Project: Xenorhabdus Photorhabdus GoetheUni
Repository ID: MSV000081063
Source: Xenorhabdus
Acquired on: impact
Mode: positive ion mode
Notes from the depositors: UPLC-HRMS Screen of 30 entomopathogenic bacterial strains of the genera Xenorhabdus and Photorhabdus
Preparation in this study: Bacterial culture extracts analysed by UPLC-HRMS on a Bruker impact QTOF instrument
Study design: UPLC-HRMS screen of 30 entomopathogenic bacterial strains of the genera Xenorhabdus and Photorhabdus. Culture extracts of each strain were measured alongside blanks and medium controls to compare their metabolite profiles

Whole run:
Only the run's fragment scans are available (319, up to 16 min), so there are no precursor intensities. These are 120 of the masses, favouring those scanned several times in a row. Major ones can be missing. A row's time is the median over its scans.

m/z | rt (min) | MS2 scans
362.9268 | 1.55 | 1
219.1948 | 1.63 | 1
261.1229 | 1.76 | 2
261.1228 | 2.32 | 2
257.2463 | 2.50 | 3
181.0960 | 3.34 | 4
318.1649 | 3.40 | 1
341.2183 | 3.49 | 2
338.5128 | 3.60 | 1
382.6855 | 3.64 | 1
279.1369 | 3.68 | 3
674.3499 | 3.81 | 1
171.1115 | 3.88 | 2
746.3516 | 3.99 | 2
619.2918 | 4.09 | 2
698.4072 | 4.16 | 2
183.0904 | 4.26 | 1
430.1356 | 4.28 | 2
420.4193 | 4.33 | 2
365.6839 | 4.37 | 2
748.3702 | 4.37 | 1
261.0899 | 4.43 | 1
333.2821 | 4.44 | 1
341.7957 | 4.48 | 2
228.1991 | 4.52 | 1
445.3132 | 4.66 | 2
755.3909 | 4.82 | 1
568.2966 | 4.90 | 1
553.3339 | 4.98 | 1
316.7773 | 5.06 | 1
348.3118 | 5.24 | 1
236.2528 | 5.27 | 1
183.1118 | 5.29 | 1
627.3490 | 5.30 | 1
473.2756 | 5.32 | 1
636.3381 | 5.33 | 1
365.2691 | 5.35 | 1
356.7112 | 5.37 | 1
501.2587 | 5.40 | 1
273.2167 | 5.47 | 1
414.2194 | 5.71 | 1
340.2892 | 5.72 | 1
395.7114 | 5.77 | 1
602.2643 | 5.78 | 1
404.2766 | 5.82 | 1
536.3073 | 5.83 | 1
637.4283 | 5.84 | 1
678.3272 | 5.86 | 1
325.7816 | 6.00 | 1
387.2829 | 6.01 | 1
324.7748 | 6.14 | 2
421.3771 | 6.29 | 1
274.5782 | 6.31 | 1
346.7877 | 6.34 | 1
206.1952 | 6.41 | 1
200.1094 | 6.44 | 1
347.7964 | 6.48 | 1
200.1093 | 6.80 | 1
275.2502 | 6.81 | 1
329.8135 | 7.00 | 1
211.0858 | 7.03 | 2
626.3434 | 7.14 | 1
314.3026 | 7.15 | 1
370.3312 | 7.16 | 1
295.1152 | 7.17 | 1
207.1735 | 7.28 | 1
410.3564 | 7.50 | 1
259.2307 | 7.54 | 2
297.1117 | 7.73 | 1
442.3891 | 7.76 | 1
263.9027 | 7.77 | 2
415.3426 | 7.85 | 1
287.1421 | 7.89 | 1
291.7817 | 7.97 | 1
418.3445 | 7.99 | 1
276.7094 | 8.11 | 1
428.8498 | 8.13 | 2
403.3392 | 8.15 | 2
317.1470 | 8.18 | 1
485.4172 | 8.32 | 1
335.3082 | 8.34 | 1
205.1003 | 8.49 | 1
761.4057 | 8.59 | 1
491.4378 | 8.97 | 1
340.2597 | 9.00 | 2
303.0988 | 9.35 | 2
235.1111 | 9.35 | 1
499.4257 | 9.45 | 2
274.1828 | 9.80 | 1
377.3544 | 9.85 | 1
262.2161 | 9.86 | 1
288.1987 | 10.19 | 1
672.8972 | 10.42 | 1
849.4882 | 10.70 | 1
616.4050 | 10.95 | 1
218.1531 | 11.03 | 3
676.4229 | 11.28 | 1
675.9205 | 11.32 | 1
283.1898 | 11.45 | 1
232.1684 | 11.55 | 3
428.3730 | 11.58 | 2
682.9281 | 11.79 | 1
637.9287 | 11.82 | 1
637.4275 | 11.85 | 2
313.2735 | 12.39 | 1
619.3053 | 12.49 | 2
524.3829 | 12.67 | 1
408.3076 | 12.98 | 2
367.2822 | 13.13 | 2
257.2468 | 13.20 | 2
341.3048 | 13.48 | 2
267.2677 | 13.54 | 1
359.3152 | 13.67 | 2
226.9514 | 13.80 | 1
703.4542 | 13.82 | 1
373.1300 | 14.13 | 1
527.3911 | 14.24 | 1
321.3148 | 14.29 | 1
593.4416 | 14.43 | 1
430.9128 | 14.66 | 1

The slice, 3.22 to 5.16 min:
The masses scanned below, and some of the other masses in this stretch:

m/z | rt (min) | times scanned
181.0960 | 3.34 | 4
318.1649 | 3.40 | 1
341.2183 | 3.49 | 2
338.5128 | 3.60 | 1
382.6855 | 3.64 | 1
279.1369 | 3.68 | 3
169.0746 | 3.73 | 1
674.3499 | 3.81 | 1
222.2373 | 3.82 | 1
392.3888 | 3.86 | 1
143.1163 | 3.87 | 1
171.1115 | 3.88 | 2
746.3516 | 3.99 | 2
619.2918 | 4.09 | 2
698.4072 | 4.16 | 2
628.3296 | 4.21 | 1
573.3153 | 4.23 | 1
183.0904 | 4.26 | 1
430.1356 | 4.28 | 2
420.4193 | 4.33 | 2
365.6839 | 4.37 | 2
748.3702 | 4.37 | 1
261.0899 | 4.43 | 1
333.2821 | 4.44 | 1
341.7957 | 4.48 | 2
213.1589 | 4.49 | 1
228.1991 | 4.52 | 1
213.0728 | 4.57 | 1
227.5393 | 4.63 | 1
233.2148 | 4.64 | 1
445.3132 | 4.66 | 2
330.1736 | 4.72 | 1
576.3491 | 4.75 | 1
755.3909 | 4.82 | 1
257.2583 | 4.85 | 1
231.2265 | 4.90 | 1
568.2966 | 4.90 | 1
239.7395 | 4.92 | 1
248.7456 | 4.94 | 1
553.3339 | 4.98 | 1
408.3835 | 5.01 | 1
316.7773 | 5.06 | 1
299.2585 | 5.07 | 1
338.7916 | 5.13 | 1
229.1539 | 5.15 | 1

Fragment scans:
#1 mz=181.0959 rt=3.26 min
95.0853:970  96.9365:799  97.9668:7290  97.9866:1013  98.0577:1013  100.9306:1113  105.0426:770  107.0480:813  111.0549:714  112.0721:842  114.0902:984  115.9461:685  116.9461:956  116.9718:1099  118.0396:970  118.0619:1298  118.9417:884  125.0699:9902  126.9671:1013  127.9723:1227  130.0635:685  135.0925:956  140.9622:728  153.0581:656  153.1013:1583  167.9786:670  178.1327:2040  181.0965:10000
Ion formula probably C9H13N2O2+. This scan alone may not settle the call.

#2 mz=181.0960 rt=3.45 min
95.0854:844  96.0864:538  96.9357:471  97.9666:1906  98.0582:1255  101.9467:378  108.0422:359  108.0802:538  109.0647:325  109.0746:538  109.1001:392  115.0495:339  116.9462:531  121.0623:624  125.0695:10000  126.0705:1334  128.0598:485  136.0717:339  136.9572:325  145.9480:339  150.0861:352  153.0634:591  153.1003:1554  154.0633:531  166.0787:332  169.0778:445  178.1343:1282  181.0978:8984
Mass differences fit CO to 153.1003. Low-mass fragments fit 108.0802 C7H10N+, 95.0854 C7H11+. Tentative formulas, best first: C9H13N2O2+ 0.33.

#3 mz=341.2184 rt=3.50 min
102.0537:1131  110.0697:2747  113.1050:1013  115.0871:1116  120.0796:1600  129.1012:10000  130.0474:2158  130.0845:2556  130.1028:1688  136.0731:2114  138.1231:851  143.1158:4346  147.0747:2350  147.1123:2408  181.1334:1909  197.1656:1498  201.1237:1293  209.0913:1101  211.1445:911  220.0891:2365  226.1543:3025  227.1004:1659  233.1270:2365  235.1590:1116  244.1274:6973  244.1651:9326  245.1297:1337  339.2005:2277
Ion formula probably C16H29N4O4+. Estimated probability 0.59.
Structure candidates for C16H28N4O4 [M+H]+, most likely first:
  Pro-Lys-Pro, NCCCCC(NC(=O)C1CCCN1)C(=O)N1CCCC1C(=O)O (0.07)
  prolylprolyllysine, NCCCCC(NC(=O)C1CCCN1C(=O)C1CCCN1)C(=O)O (0.03)
  not listed (0.90)
Annotated peaks:
  244.1651 C11H22N3O3+ loss of C5H7NO
  244.1274 C10H18N3O4+ loss of C6H11N
  233.1270 C13H17N2O2+
  227.1004 C10H15N2O4+
  211.1445 C11H19N2O2+
  209.0913 C10H13N2O3+
  181.1334 C10H17N2O+
  147.1123 C6H15N2O2+
  147.0747 C5H11N2O3+
  143.1158 C7H15N2O+
  130.0845 C6H12NO2+
  129.1012 C6H13N2O+
  120.0796 C8H10N+
  115.0871 C5H11N2O+
  113.1050 C6H13N2+
  110.0697 C5H8N3+
  102.0537 C4H8NO2+

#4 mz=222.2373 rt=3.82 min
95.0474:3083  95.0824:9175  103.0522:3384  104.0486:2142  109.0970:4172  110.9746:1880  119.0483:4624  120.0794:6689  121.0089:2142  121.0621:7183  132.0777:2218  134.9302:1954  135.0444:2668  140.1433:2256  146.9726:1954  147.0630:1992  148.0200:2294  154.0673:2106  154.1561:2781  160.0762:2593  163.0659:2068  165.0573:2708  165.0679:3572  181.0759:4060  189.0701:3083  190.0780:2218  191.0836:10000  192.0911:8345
No confident match or formula.

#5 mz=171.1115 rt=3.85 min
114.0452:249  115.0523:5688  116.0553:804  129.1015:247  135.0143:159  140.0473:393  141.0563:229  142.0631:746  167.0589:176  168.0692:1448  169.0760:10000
Ion formula probably C8H15N2O2+. Some main peaks are unassigned, so the spectrum may be mixed.

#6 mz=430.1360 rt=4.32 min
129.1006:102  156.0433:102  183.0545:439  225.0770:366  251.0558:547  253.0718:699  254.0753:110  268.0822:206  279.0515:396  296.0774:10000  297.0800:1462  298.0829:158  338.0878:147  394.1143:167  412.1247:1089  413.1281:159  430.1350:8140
C19H20N5O7+; most likely C19H19N5O7 as [M+H]+. No structure assigned. Estimated probability 0.87. Class: Pteridines and derivatives.
Structure candidates for C19H19N5O7 [M+H]+, most likely first:
  O=c1[nH]c(=O)c2nc(-c3c[nH]c4ccccc34)c(=O)n(CC(O)C(O)C(O)CO)c2[nH]1 (0.50)
  not listed (0.50)
Annotated peaks:
  430.1350 C19H20N5O7+ precursor
  412.1247 C19H18N5O6+ loss of H2O
  296.0774 C14H10N5O3+
  183.0545 C11H7N2O+

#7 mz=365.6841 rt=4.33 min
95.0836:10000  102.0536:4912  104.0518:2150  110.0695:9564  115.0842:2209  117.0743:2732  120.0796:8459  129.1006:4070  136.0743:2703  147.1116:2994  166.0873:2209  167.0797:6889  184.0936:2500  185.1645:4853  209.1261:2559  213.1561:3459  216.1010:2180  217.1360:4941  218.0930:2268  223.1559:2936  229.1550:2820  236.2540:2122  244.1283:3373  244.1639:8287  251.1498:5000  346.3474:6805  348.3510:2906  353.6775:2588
Low-mass fragments fit 115.0842 C5H11N2O+, 102.0536 C4H8NO2+.

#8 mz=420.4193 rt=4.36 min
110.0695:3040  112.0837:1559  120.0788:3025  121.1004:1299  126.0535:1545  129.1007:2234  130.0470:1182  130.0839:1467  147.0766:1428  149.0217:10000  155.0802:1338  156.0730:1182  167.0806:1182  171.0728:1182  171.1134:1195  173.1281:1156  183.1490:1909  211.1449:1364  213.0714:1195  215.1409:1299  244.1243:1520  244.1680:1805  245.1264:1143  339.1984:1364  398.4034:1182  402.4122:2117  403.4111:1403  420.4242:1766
Low-mass fragments fit 121.1004 C9H13+.

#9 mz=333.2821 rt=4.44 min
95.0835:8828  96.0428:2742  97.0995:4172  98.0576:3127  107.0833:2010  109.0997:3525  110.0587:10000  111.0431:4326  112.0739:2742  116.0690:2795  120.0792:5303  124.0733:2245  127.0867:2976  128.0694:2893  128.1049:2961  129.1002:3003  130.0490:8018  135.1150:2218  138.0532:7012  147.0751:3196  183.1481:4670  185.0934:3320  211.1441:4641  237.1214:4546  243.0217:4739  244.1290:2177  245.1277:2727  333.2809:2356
Low-mass fragments fit 116.0690 C5H10NO2+, 97.0995 C7H13+.

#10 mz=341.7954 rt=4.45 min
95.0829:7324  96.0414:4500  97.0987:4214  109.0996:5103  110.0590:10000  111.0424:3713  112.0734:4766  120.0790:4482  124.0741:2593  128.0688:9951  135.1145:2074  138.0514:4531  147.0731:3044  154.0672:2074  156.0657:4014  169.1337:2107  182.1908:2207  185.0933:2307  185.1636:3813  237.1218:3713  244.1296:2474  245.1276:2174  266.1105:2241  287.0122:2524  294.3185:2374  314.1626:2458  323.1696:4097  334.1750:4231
Low-mass fragments fit 97.0987 C7H13+.

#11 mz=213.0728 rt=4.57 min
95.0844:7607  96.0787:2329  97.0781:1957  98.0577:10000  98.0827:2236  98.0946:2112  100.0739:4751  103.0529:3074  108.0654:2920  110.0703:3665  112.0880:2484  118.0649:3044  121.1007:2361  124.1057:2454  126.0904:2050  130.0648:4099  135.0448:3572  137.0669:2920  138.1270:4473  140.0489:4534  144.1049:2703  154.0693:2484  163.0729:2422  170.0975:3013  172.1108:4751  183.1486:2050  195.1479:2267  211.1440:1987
No confident match or formula.

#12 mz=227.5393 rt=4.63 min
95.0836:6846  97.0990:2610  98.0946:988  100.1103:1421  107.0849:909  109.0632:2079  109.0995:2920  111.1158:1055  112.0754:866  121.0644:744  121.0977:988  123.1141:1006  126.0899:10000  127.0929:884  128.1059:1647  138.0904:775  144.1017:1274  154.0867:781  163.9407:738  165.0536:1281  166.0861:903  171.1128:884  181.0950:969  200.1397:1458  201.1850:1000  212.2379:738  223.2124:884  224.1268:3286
No annotation.

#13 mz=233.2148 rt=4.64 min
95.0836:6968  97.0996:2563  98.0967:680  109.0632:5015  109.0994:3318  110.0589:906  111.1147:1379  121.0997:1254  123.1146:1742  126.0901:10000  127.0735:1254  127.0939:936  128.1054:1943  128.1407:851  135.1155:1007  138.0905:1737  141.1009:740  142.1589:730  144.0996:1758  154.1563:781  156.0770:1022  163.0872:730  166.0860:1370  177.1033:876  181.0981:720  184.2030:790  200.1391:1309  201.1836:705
No confident match or formula.

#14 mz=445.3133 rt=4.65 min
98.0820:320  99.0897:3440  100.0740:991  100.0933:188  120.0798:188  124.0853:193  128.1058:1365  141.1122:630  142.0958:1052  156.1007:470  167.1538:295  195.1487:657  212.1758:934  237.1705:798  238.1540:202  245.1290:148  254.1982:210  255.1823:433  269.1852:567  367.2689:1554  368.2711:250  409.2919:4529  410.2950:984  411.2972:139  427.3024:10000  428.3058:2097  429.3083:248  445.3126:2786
Ion formula probably C20H41N6O5+. Another ion of the same compound would help confirm this. Estimated probability 0.80.
Annotated peaks:
  445.3126 C20H41N6O5+ precursor
  427.3024 C20H39N6O4+ loss of H2O
  409.2919 C20H37N6O3+ loss of 2 H2O
  367.2689 C19H35N4O3+ loss of CH6N2O2
  255.1823 C17H23N2+
  237.1705 C12H21N4O+
  195.1487 C11H19N2O+
  156.1007 C8H14NO2+
  142.0958 C6H12N3O+
  141.1122 C6H13N4+
  128.1058 C7H14NO+
  100.0740 C5H10NO+
  99.0897 C5H11N2+

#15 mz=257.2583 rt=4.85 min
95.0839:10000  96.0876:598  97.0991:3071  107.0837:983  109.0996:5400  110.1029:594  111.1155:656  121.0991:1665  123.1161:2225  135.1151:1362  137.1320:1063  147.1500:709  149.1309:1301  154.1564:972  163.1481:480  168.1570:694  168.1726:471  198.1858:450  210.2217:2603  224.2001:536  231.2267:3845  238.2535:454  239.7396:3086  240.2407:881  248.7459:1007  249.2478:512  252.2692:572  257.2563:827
Low-mass fragments fit 154.1564 C10H20N+, 111.1155 C8H15+, 97.0991 C7H13+.

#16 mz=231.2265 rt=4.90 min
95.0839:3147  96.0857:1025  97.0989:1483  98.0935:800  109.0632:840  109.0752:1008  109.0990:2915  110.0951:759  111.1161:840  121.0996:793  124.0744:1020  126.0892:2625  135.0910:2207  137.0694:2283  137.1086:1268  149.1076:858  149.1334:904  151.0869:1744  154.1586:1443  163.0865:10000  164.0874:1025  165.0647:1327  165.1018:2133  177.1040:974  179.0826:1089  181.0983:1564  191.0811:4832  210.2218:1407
Unknown.

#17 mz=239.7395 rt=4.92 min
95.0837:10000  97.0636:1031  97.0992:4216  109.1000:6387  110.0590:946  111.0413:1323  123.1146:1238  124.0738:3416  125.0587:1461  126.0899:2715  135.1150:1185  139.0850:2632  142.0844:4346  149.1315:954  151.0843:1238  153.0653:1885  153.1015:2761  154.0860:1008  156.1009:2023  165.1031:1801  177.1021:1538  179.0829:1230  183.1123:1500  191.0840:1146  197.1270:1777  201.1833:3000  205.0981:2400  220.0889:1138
No confident match or formula.

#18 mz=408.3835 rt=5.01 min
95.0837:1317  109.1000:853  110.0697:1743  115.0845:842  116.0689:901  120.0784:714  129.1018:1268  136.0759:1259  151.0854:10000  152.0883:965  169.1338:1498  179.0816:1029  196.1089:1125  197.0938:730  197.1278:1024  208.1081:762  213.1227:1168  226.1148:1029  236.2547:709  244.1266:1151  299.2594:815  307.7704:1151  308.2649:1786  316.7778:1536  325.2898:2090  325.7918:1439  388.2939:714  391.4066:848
Low-mass fragments fit 169.1338 C9H17N2O+, 116.0689 C5H10NO2+, 115.0845 C5H11N2O+.

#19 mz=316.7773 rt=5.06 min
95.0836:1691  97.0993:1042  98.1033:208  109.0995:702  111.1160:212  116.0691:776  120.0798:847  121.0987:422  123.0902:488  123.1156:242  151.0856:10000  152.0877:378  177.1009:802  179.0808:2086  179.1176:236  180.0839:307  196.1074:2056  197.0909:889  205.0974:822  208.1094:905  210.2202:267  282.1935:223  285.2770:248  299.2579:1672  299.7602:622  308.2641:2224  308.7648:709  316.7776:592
Low-mass fragments fit 116.0691 C5H10NO2+, 97.0993 C7H13+.

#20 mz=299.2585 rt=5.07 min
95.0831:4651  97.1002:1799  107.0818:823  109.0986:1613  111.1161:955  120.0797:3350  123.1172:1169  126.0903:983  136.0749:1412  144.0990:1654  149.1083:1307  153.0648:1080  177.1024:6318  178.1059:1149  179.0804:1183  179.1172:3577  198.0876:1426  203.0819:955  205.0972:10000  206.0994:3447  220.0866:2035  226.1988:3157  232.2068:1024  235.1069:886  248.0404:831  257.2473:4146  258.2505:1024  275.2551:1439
Mass differences fit C2H2O to 257.2473. Low-mass fragments fit 123.1172 C9H15+, 111.1161 C8H15+, 97.1002 C7H13+.

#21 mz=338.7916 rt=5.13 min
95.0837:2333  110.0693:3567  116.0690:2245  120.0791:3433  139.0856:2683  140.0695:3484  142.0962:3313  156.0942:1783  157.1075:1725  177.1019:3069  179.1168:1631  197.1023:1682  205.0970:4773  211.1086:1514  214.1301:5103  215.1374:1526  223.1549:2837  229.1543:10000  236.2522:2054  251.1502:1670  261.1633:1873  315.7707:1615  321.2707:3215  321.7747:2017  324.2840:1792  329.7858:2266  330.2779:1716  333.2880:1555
Low-mass fragments fit 116.0690 C5H10NO2+.

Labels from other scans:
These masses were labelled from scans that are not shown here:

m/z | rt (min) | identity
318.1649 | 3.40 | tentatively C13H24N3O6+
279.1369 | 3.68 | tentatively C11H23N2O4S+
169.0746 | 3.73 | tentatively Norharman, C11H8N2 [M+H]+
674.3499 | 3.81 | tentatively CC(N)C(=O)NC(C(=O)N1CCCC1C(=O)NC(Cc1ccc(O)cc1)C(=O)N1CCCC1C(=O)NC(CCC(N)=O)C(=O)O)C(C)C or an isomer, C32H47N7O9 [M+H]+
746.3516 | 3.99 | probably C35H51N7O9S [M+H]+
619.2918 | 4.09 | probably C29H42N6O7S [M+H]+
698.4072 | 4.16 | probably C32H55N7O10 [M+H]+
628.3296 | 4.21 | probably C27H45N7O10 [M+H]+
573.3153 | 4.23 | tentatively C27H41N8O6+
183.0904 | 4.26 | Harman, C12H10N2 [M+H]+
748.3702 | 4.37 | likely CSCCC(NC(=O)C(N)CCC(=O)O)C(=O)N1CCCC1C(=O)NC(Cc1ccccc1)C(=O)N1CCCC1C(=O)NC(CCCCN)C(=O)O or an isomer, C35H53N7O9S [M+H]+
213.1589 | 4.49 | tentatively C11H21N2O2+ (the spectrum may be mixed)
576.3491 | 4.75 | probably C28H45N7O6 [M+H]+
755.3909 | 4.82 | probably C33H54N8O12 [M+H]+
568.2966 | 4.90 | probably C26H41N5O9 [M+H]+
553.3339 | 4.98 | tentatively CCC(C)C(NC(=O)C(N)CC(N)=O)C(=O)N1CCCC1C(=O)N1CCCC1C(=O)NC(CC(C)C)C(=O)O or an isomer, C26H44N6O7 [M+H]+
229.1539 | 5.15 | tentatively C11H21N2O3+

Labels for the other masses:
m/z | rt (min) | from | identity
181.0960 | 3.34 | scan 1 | tentatively C9H13N2O2+
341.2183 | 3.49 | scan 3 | tentatively C16H29N4O4+
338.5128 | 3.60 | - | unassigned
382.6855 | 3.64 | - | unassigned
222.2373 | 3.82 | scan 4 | unassigned
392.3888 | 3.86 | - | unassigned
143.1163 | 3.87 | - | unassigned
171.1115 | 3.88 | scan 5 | tentatively C8H15N2O2+ (the spectrum may be mixed)
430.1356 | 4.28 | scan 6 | probably C19H19N5O7 [M+H]+
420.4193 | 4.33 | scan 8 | unassigned
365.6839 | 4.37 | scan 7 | unassigned
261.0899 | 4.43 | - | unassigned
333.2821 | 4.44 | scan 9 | unassigned
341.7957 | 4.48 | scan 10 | unassigned
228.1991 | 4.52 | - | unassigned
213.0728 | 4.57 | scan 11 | unassigned
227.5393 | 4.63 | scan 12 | unassigned
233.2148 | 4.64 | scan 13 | unassigned
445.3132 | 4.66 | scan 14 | tentatively C20H41N6O5+
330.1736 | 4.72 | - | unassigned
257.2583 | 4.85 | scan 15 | unassigned
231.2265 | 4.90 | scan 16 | unassigned
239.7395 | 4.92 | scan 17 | unassigned
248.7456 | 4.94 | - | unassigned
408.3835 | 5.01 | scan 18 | unassigned
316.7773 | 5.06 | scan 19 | unassigned
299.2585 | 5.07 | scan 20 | unassigned
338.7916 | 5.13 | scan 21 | unassigned